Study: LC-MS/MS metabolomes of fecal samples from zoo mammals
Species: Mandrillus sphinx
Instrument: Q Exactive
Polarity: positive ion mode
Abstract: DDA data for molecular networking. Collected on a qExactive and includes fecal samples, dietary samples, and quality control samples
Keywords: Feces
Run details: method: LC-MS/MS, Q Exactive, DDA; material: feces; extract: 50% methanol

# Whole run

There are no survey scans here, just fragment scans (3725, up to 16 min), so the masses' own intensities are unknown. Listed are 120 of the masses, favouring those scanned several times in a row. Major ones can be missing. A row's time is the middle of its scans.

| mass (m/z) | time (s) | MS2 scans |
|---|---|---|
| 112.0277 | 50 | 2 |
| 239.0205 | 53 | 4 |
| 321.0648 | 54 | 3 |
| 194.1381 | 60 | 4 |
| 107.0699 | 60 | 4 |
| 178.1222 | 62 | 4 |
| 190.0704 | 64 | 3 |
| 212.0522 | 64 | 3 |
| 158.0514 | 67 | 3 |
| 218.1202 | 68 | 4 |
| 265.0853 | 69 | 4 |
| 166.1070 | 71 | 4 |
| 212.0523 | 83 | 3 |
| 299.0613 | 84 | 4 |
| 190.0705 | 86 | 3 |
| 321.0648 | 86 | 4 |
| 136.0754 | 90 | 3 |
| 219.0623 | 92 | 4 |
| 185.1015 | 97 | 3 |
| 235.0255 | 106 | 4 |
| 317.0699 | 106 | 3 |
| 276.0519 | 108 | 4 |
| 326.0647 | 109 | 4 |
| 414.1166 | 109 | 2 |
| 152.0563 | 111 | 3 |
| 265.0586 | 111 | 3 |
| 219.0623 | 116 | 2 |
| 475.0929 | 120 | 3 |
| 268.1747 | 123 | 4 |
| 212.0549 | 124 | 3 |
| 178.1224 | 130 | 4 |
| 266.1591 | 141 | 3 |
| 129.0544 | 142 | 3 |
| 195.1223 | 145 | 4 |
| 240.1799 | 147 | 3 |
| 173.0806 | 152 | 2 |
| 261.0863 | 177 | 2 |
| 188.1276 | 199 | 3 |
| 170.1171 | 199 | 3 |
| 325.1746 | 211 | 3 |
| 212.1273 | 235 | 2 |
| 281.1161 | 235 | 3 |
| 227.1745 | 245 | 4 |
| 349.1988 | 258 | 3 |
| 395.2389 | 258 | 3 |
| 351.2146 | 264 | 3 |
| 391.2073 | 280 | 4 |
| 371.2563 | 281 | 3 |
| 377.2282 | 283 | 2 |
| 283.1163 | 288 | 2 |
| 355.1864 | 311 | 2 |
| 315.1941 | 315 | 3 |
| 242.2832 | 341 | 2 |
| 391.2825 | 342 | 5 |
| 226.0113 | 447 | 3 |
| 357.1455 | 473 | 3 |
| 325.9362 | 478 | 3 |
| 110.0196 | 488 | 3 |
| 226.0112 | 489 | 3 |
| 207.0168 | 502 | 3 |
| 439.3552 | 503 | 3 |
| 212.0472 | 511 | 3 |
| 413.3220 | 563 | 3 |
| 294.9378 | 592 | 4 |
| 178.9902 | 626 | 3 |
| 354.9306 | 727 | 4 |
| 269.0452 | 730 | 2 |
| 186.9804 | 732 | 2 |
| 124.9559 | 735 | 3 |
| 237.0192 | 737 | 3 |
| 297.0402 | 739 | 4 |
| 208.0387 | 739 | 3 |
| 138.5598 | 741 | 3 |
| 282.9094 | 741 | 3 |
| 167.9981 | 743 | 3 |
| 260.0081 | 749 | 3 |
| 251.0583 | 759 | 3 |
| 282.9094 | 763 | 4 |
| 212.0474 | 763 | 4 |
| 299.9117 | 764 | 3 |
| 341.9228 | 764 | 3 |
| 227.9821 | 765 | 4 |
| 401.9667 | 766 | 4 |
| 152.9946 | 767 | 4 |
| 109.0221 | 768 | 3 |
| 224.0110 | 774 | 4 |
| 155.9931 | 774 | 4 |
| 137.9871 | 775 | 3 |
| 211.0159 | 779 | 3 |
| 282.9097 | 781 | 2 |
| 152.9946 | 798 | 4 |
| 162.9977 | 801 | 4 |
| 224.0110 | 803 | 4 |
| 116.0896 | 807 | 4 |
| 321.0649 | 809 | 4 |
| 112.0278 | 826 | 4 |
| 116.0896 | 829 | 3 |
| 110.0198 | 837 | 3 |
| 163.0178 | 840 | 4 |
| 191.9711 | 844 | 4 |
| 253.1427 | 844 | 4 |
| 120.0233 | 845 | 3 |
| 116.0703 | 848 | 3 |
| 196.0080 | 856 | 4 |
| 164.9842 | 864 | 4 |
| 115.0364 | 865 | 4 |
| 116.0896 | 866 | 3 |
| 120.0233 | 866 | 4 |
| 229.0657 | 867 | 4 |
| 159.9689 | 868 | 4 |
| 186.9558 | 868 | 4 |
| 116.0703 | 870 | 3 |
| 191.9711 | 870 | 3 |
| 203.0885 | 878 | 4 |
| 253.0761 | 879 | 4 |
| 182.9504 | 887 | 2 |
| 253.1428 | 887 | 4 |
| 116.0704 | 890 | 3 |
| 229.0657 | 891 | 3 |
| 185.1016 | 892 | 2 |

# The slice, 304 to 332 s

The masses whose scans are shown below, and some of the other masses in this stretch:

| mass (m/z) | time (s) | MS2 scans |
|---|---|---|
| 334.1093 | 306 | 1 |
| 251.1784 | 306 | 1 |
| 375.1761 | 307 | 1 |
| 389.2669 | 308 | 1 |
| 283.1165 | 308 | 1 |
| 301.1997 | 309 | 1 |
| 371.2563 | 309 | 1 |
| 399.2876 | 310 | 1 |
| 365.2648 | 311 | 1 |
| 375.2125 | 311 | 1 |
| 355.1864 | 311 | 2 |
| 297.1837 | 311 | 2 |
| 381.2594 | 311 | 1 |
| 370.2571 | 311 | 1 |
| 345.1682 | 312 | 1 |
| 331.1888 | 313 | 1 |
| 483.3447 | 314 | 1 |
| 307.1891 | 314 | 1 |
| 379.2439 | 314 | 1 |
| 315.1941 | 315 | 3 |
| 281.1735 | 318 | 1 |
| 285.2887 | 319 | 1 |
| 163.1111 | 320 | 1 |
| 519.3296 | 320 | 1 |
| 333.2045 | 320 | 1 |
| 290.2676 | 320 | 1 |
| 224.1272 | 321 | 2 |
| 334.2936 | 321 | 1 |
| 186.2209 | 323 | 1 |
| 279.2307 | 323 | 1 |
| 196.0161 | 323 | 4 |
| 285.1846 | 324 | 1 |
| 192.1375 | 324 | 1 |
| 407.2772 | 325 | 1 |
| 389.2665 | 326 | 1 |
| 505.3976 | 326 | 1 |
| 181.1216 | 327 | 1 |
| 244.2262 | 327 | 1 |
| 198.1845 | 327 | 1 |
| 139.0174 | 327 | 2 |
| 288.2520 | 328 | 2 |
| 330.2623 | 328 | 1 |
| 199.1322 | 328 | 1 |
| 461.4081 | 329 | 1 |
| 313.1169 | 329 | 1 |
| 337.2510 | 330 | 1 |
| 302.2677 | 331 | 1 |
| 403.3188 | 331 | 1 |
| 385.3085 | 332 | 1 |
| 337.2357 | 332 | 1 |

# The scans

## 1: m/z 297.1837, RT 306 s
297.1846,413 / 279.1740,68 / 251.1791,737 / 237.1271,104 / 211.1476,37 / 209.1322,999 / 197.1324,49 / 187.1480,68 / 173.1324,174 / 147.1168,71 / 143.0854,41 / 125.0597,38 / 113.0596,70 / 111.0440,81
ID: Composition C20H25O2+; not identified further. (p = 1.00).
Peaks:
m/z 111.0440 C6H7O2+
m/z 113.0596 C6H9O2+
m/z 143.0854 C11H11+
m/z 147.1168 C11H15+
m/z 173.1324 C13H17+
m/z 187.1480 C14H19+
m/z 197.1324 C15H17+
m/z 209.1322 C16H17+ loss of C4H8O2
m/z 237.1271 C17H17O+ loss of C3H8O
m/z 251.1791 C19H23+ loss of CH2O2
m/z 279.1740 C20H23O+ loss of H2O
m/z 297.1846 C20H25O2+ precursor

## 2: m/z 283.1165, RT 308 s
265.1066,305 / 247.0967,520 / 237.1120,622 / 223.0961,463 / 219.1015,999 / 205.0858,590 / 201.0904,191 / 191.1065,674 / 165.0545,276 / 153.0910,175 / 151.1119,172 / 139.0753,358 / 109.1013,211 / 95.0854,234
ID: Likely formula C14H18O6 ([M+H]+, ion C14H19O6+). (p = 0.90).
Peaks:
m/z 95.0854 C7H11+
m/z 109.1013 C8H13+
m/z 139.0753 C8H11O2+
m/z 151.1119 C10H15O+
m/z 153.0910 C9H13O2+
m/z 165.0545 C9H9O3+
m/z 191.1065 C12H15O2+ loss of C2H4O4
m/z 201.0904 C13H13O2+
m/z 205.0858 C12H13O3+ loss of C2H6O3
m/z 219.1015 C13H15O3+ loss of CH2O2 + H2O
m/z 223.0961 C12H15O4+ loss of C2H4O2
m/z 237.1120 C13H17O4+ loss of CH2O2
m/z 247.0967 C14H15O4+ loss of 2 H2O
m/z 265.1066 C14H17O5+ loss of H2O

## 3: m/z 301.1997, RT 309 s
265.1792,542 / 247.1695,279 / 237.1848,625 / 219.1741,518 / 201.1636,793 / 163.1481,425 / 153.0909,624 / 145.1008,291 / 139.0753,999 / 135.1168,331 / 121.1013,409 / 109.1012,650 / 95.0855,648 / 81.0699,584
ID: Likely formula C16H28O5 ([M+H]+, ion C16H29O5+). (p = 0.96).
Structure candidates for C16H28O5 [M+H]+, most likely first:
O=C(O)CCCCCCCC(=O)CCCCCCC(=O)O (in silico): 0.11
other: 0.89
Peaks:
m/z 81.0699 C6H9+
m/z 95.0855 C7H11+
m/z 109.1012 C8H13+
m/z 121.1013 C9H13+
m/z 135.1168 C10H15+
m/z 139.0753 C8H11O2+
m/z 145.1008 C11H13+
m/z 153.0909 C9H13O2+
m/z 163.1481 C12H19+
m/z 201.1636 C15H21+
m/z 219.1741 C15H23O+
m/z 237.1848 C15H25O2+ loss of CH2O2 + H2O
m/z 247.1695 C16H23O2+ loss of 3 H2O
m/z 265.1792 C16H25O3+ loss of 2 H2O

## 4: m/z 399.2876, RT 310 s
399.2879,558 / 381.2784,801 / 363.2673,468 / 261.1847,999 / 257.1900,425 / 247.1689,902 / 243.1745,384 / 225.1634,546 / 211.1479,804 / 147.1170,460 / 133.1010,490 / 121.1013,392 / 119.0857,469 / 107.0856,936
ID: Level 3: related to the [M+H-2H2O]+ ion of Isodeoxycholic acid, CC(CCC(=O)O)C1CCC2C3C(O)CC4CCCCC4(C)C3CC(O)C12C, with +C2H2O (+42.0106 Da). Ion formula C26H39O3+. Treat the relationship as a lead only.
Peaks:
m/z 107.0856 C8H11+
m/z 119.0857 C9H11+
m/z 121.1013 C9H13+
m/z 133.1010 C10H13+
m/z 147.1170 C11H15+
m/z 211.1479 C16H19+
m/z 225.1634 C17H21+
m/z 243.1745 C17H23O+
m/z 247.1689 C16H23O2+
m/z 257.1900 C18H25O+
m/z 261.1847 C17H25O2+
m/z 363.2673 C26H35O+ loss of 2 H2O
m/z 399.2879 C26H39O3+ precursor

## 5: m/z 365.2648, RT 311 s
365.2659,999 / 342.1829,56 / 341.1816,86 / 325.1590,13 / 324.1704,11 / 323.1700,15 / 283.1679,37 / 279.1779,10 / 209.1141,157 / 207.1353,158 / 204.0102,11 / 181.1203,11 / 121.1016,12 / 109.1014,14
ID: By mass alone: 121.1016 C9H13+, 109.1014 C8H13+. No formula scored well. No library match.

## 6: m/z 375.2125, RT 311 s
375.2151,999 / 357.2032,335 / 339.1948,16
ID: [M+Na]+ of C20H32O5; a weak lead is Prostaglandin E2, CCCCCC(O)C=CC1C(O)CC(=O)C1CC=CCCCC(=O)O or something close to it. (p = 0.58).
Structure candidates for C20H32O5 [M+Na]+, most likely first:
Prostaglandin E2, CCCCCC(O)C=CC1C(O)CC(=O)C1CC=CCCCC(=O)O: 0.38
PGI2, CCCCCC(O)C=CC1C(O)CC2OC(=CCCCC(=O)O)CC21: 0.27
Prostaglandin H2, CCCCCC(O)C=CC1C2CC(OO2)C1CC=CCCCC(=O)O: 0.08
other: 0.27
Peaks:
m/z 357.2032 C20H30NaO4+ loss of H2O
m/z 375.2151 C20H32NaO5+ precursor

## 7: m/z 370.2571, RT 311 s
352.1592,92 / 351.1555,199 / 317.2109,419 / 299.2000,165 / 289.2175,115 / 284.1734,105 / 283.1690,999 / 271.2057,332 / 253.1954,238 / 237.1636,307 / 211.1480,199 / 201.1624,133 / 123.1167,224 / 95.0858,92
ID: Comes out with scan 6, and together they fit one molecule, C20H32O5, as [M+Na]+ there and [M+NH4]+ here. So this ion is probably C20H36NO5+.

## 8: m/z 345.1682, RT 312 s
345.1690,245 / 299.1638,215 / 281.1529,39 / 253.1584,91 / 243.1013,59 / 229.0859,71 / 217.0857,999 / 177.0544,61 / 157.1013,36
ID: Composition C20H25O5+; not identified further. (p = 1.00).
Peaks:
m/z 177.0544 C10H9O3+
m/z 217.0857 C13H13O3+
m/z 229.0859 C14H13O3+
m/z 243.1013 C15H15O3+
m/z 253.1584 C18H21O+ loss of C2H4O4
m/z 299.1638 C19H23O3+ loss of CH2O2
m/z 345.1690 C20H25O5+ precursor

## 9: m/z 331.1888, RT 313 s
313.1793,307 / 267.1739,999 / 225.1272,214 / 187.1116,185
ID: Composition C20H27O4+; not identified further. (p = 1.00).
Peaks:
m/z 187.1116 C13H15O+
m/z 225.1272 C16H17O+
m/z 267.1739 C19H23O+ loss of CH2O2 + H2O
m/z 313.1793 C20H25O3+ loss of H2O

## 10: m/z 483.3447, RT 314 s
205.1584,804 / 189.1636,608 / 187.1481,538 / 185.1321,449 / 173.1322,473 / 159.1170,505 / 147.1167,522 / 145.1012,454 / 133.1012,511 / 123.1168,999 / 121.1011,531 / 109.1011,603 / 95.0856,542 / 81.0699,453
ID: Composition C31H47O4+; not identified further. (p = 1.00).
Peaks:
m/z 81.0699 C6H9+
m/z 95.0856 C7H11+
m/z 109.1011 C8H13+
m/z 121.1011 C9H13+
m/z 123.1168 C9H15+
m/z 133.1012 C10H13+
m/z 145.1012 C11H13+
m/z 147.1167 C11H15+
m/z 159.1170 C12H15+
m/z 173.1322 C13H17+
m/z 185.1321 C14H17+
m/z 187.1481 C14H19+
m/z 189.1636 C14H21+
m/z 205.1584 C14H21O+

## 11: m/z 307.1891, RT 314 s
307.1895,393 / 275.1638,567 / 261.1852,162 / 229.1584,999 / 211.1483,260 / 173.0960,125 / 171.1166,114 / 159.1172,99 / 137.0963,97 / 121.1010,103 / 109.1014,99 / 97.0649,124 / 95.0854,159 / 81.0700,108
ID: Composition C18H27O4+; not identified further. (p = 0.99).
Peaks:
m/z 81.0700 C6H9+
m/z 95.0854 C7H11+
m/z 97.0649 C6H9O+
m/z 109.1014 C8H13+
m/z 121.1010 C9H13+
m/z 137.0963 C9H13O+
m/z 159.1172 C12H15+
m/z 171.1166 C13H15+
m/z 173.0960 C12H13O+
m/z 211.1483 C16H19+
m/z 229.1584 C16H21O+ loss of C2H6O3
m/z 261.1852 C17H25O2+ loss of CH2O2
m/z 275.1638 C17H23O3+ loss of CH4O
m/z 307.1895 C18H27O4+ precursor

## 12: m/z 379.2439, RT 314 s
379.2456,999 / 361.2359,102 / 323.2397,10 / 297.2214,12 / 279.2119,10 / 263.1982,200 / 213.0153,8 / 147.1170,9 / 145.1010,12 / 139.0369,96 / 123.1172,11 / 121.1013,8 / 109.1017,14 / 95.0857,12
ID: Composition C20H36NaO5+; not identified further. (p = 0.94).
Peaks:
m/z 95.0857 C7H11+
m/z 109.1017 C8H13+
m/z 123.1172 C9H15+
m/z 139.0369 C5H8NaO3+
m/z 145.1010 C11H13+
m/z 147.1170 C11H15+
m/z 263.1982 C15H28NaO2+
m/z 361.2359 C20H34NaO4+ loss of H2O
m/z 379.2456 C20H36NaO5+ precursor

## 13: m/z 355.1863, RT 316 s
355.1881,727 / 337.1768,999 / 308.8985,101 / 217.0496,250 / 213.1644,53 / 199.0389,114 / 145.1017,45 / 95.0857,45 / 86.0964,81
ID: Likely formula C20H28O4 ([M+Na]+, ion C20H28NaO4+). (p = 0.95).
Peaks:
m/z 95.0857 C7H11+
m/z 145.1017 C11H13+
m/z 213.1644 C16H21+
m/z 337.1768 C20H26NaO3+ loss of H2O
m/z 355.1881 C20H28NaO4+ precursor

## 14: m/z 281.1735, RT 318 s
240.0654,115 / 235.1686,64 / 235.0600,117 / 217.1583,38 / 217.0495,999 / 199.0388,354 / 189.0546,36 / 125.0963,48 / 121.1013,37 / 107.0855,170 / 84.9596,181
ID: Composition C16H25O4+; not identified further. This scan alone may not settle the call. Some main peaks are unassigned, so the spectrum may be mixed.

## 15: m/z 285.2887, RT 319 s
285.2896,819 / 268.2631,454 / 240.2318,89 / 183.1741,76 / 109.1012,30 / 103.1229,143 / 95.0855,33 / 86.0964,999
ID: Likely formula C17H36N2O ([M+H]+, ion C17H37N2O+). (p = 0.88).
Peaks:
m/z 86.0964 C5H12N+
m/z 103.1229 C5H15N2+
m/z 183.1741 C12H23O+
m/z 240.2318 C15H30NO+ loss of C2H7N
m/z 268.2631 C17H34NO+ loss of NH3
m/z 285.2896 C17H37N2O+ precursor

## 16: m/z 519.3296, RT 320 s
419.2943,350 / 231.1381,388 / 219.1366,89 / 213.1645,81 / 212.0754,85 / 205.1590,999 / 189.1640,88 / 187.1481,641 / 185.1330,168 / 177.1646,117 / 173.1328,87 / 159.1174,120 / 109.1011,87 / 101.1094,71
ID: Likely formula C30H46O7 ([M+H]+, ion C30H47O7+). (p = 0.93).
Peaks:
m/z 109.1011 C8H13+
m/z 159.1174 C12H15+
m/z 173.1328 C13H17+
m/z 177.1646 C13H21+
m/z 185.1330 C14H17+
m/z 187.1481 C14H19+
m/z 189.1640 C14H21+
m/z 205.1590 C14H21O+
m/z 213.1645 C16H21+
m/z 231.1381 C15H19O2+
m/z 419.2943 C29H39O2+

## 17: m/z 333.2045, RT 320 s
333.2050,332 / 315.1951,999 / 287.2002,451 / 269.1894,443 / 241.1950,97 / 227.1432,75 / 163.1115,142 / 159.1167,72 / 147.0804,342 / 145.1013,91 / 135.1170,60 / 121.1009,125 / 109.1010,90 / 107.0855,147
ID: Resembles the [M+H]+ spectrum of a known compound (C=CC1(C)CC(O)C2(CCC3C(C)(C(=O)O)CCCC3(C)C2=O)C1, m/z 335.2217); the precursor differs by -H2. So [M+H]+ of C20H28O4. The formula is firmer than the structure.
Peaks:
m/z 107.0855 C8H11+
m/z 109.1010 C8H13+
m/z 121.1009 C9H13+
m/z 135.1170 C10H15+
m/z 145.1013 C11H13+
m/z 147.0804 C10H11O+
m/z 159.1167 C12H15+
m/z 163.1115 C11H15O+
m/z 241.1950 C18H25+ loss of C2H4O4
m/z 269.1894 C19H25O+ loss of CH2O2 + H2O
m/z 287.2002 C19H27O2+ loss of CH2O2
m/z 315.1951 C20H27O3+ loss of H2O
m/z 333.2050 C20H29O4+ precursor

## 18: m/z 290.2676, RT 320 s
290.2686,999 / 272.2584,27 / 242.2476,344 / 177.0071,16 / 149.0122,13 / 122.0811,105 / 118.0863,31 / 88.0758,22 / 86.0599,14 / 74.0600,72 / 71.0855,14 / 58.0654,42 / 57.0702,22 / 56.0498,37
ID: Likely formula C16H35NO3 ([M+H]+, ion C16H36NO3+). (p = 0.89). Likely class: Organonitrogen compounds.
Structure candidates for C16H35NO3 [M+H]+, most likely first:
N,N-bis(2-hydroxyethyl)dodecan-1-amine oxide, CCCCCCCCCCCC[N+]([O-])(CCO)CCO: 0.49
other: 0.51
Peaks:
m/z 56.0498 C3H6N+
m/z 57.0702 C4H9+
m/z 58.0654 C3H8N+
m/z 71.0855 C5H11+
m/z 74.0600 C3H8NO+
m/z 88.0758 C4H10NO+
m/z 118.0863 C5H12NO2+
m/z 122.0811 C4H12NO3+
m/z 242.2476 C15H32NO+ loss of CH4O2
m/z 272.2584 C16H34NO2+ loss of H2O
m/z 290.2686 C16H36NO3+ precursor

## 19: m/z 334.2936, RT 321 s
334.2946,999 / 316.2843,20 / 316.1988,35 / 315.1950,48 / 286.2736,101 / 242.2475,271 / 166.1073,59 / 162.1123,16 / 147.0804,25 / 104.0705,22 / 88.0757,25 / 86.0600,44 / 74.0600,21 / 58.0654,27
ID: Composition C18H40NO4+; not identified further. (p = 0.99).
Peaks:
m/z 58.0654 C3H8N+
m/z 74.0600 C3H8NO+
m/z 86.0600 C4H8NO+
m/z 88.0757 C4H10NO+
m/z 104.0705 C4H10NO2+
m/z 162.1123 C7H16NO3+
m/z 166.1073 C6H16NO4+
m/z 242.2475 C15H32NO+ loss of C3H8O3
m/z 286.2736 C17H36NO2+ loss of CH4O2
m/z 316.2843 C18H38NO3+ loss of H2O
m/z 334.2946 C18H40NO4+ precursor

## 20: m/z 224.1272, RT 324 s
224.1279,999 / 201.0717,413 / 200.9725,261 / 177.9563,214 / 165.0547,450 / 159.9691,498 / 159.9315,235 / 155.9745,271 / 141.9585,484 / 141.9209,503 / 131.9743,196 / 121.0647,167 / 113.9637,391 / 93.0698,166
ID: Best ion formula, uncertain: C12H18NO3+. The call may need more than this one scan. Some main peaks are unassigned, so the spectrum may be mixed.

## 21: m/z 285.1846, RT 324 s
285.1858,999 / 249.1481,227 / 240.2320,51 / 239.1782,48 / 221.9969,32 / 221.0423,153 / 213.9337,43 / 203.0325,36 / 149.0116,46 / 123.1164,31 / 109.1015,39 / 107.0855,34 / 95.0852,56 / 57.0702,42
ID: Best ion formula, uncertain: C19H25O2+. May be an in-source fragment.

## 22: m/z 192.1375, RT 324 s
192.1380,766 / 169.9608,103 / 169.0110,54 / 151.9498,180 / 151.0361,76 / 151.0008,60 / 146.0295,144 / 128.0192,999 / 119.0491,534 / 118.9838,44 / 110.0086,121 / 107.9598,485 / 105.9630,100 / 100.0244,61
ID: Composition C12H18NO+; not identified further. Some main peaks are unassigned, so the spectrum may be mixed.

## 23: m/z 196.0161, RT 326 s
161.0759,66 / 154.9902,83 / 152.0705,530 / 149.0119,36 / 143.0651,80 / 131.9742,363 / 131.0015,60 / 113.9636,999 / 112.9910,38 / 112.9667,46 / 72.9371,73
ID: Probably not a sample metabolite as such: iron adduct ion, FeC6H10N3O+. (p = 0.86)

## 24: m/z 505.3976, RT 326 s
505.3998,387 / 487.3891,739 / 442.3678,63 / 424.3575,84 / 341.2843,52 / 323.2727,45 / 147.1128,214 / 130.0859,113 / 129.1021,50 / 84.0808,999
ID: Likely formula C30H52N2O4 ([M+H]+, ion C30H53N2O4+). (p = 0.84).
Structure candidates for C30H52N2O4 [M+H]+, most likely first:
N-epsilon-Lithocholyllysine, CC(CCC(=O)NCCCCC(N)C(=O)O)C1CCC2C3CCC4CC(O)CCC4(C)C3CCC12C: 0.19
CC(CCC(=O)NC(CCCCN)C(=O)O)C1CCC2C3CCC4CC(O)CCC4(C)C3CCC12C (in silico): 0.07
other: 0.74
Peaks:
m/z 84.0808 C5H10N+
m/z 129.1021 C6H13N2O+
m/z 130.0859 C6H12NO2+
m/z 147.1128 C6H15N2O2+
m/z 341.2843 C24H37O+
m/z 424.3575 C29H46NO+
m/z 442.3678 C29H48NO2+ loss of CH5NO2
m/z 487.3891 C30H51N2O3+ loss of H2O
m/z 505.3998 C30H53N2O4+ precursor

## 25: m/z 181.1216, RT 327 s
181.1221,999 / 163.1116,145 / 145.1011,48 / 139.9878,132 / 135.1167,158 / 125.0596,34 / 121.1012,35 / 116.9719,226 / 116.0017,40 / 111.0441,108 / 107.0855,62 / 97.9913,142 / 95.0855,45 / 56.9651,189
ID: Likely formula C11H16O2 ([M+H]+, ion C11H17O2+).

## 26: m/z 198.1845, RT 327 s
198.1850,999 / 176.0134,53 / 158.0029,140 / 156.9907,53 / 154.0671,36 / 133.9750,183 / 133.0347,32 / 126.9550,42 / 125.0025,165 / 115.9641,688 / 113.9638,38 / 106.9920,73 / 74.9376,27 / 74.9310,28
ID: Best ion formula, uncertain: C12H24NO+. This scan alone may not settle the call. Some main peaks are unassigned, so the spectrum may be mixed.

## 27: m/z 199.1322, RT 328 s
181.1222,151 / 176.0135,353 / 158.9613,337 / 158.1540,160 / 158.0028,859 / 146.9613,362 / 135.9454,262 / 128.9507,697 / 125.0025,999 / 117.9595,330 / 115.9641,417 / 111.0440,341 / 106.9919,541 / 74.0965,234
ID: Likely formula C11H18O3 ([M+H]+, ion C11H19O3+). Some main peaks are unassigned, so the spectrum may be mixed.

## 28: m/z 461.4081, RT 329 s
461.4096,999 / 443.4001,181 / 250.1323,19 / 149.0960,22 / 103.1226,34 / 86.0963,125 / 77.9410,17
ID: Likely formula C29H52N2O2 ([M+H]+, ion C29H53N2O2+). (p = 0.94).
Structure candidates for C29H52N2O2 [M+H]+, most likely first:
CC(CCC(=O)NCCCCCN)C1CCC2C3C(O)CC4CCCCC4(C)C3CCC12C (in silico): 0.14
CC(CCC(=O)NCCCN(C)C)C1CCC2C3CCC4CC(O)CCC4(C)C3CCC12C: 0.05
CC(CCC(=O)NCCCCCN)C1CCC2C3CCC4CC(O)CCC4(C)C3CCC12C (in silico): 0.03
other: 0.78
Peaks:
m/z 86.0963 C5H12N+
m/z 103.1226 C5H15N2+
m/z 149.0960 C10H13O+
m/z 443.4001 C29H51N2O+ loss of H2O
m/z 461.4096 C29H53N2O2+ precursor

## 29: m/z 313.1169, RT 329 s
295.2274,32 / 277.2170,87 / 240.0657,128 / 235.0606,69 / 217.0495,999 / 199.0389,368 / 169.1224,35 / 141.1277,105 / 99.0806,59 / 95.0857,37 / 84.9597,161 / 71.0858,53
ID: By mass alone: 99.0806 C6H11O+, 71.0858 C5H11+. Candidate ion formulas, none certain: C17H17N2O4+ 0.50. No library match.

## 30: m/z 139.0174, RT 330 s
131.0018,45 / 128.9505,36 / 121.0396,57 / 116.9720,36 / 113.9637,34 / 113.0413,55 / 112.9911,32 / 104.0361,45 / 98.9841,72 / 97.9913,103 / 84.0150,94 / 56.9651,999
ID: Probably not a sample metabolite as such: calcium adduct ion, CaC4H7N2O+. (p = 0.92)

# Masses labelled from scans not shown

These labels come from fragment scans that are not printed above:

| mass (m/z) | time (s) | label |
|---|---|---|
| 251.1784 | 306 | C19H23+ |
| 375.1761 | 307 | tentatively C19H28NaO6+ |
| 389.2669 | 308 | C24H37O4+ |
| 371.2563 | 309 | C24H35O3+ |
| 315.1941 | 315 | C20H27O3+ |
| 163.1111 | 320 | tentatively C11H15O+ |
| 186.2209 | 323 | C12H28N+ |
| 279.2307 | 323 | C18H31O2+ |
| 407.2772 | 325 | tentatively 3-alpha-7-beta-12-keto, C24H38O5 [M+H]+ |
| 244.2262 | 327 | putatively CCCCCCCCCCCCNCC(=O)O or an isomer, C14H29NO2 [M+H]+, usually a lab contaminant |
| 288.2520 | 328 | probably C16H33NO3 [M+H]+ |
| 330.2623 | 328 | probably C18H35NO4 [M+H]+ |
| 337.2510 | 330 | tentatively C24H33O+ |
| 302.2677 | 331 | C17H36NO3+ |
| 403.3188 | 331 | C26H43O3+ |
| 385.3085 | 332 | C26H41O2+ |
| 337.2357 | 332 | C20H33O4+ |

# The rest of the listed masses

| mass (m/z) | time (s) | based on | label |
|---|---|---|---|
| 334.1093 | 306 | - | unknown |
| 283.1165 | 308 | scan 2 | probably C14H18O6 [M+H]+ |
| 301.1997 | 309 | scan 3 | probably C16H28O5 [M+H]+ |
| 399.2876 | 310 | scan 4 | C26H39O3+ |
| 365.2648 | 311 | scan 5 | unknown |
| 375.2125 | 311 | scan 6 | tentatively Prostaglandin E2 or an isomer, C20H32O5 [M+Na]+ |
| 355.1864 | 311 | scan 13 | probably C20H28O4 [M+Na]+ |
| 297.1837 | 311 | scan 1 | C20H25O2+ |
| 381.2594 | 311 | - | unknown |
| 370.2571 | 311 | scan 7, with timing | probably [M+NH4]+ of the molecule that gives 375.2125 (tentatively Prostaglandin E2 or an isomer) |
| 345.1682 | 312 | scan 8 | C20H25O5+ |
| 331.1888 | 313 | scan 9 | C20H27O4+ |
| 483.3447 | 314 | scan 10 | C31H47O4+ |
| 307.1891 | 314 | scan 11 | C18H27O4+ |
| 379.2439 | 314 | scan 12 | C20H36NaO5+ |
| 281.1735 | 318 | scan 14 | probably C16H25O4+ (the spectrum may be mixed) |
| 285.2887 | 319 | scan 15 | probably C17H36N2O [M+H]+ |
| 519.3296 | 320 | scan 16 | probably C30H46O7 [M+H]+ |
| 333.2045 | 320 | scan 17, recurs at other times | probably C20H28O4 [M+H]+ (perhaps background, or a peak's tail) |
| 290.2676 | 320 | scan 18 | probably C16H35NO3 [M+H]+ |
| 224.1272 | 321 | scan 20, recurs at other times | tentatively C12H18NO3+ (the spectrum may be mixed) (perhaps background, or a peak's tail) |
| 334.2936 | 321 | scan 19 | C18H40NO4+ |
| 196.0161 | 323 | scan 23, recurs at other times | probably an iron adduct ion (perhaps background, or a peak's tail) |
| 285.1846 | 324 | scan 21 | tentatively C19H25O2+ |
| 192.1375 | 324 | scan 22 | probably C12H18NO+ (the spectrum may be mixed) |
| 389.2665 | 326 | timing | probably [M+H-H2O]+ of the molecule that gives 407.2772 (tentatively 3-alpha-7-beta-12-keto) |
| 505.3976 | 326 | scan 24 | probably C30H52N2O4 [M+H]+ |
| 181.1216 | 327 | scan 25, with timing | probably [M+H-H2O]+ of the molecule that gives 199.1322 (C11H18O3) |
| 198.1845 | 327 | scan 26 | tentatively C12H24NO+ (the spectrum may be mixed) |
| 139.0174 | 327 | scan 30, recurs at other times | probably a calcium adduct ion (perhaps background, or a peak's tail) |
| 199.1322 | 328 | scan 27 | probably C11H18O3 [M+H]+ (the spectrum may be mixed) |
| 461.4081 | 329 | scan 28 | probably C29H52N2O2 [M+H]+ |
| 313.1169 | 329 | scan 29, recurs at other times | unknown (perhaps background, or a peak's tail) |

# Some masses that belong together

- At 311 s, 2 masses probably come from one molecule, tentatively Prostaglandin E2 or an isomer (C20H32O5): 375.2125 [M+Na]+ and 370.2571 [M+NH4]+.
- At 325 s, 2 masses probably come from one molecule, tentatively 3-alpha-7-beta-12-keto (C24H38O5): 407.2772 [M+H]+ and 389.2665 [M+H-H2O]+.
- At 328 s, 2 masses probably come from one molecule, C11H18O3: 199.1322 [M+H]+ and 181.1216 [M+H-H2O]+.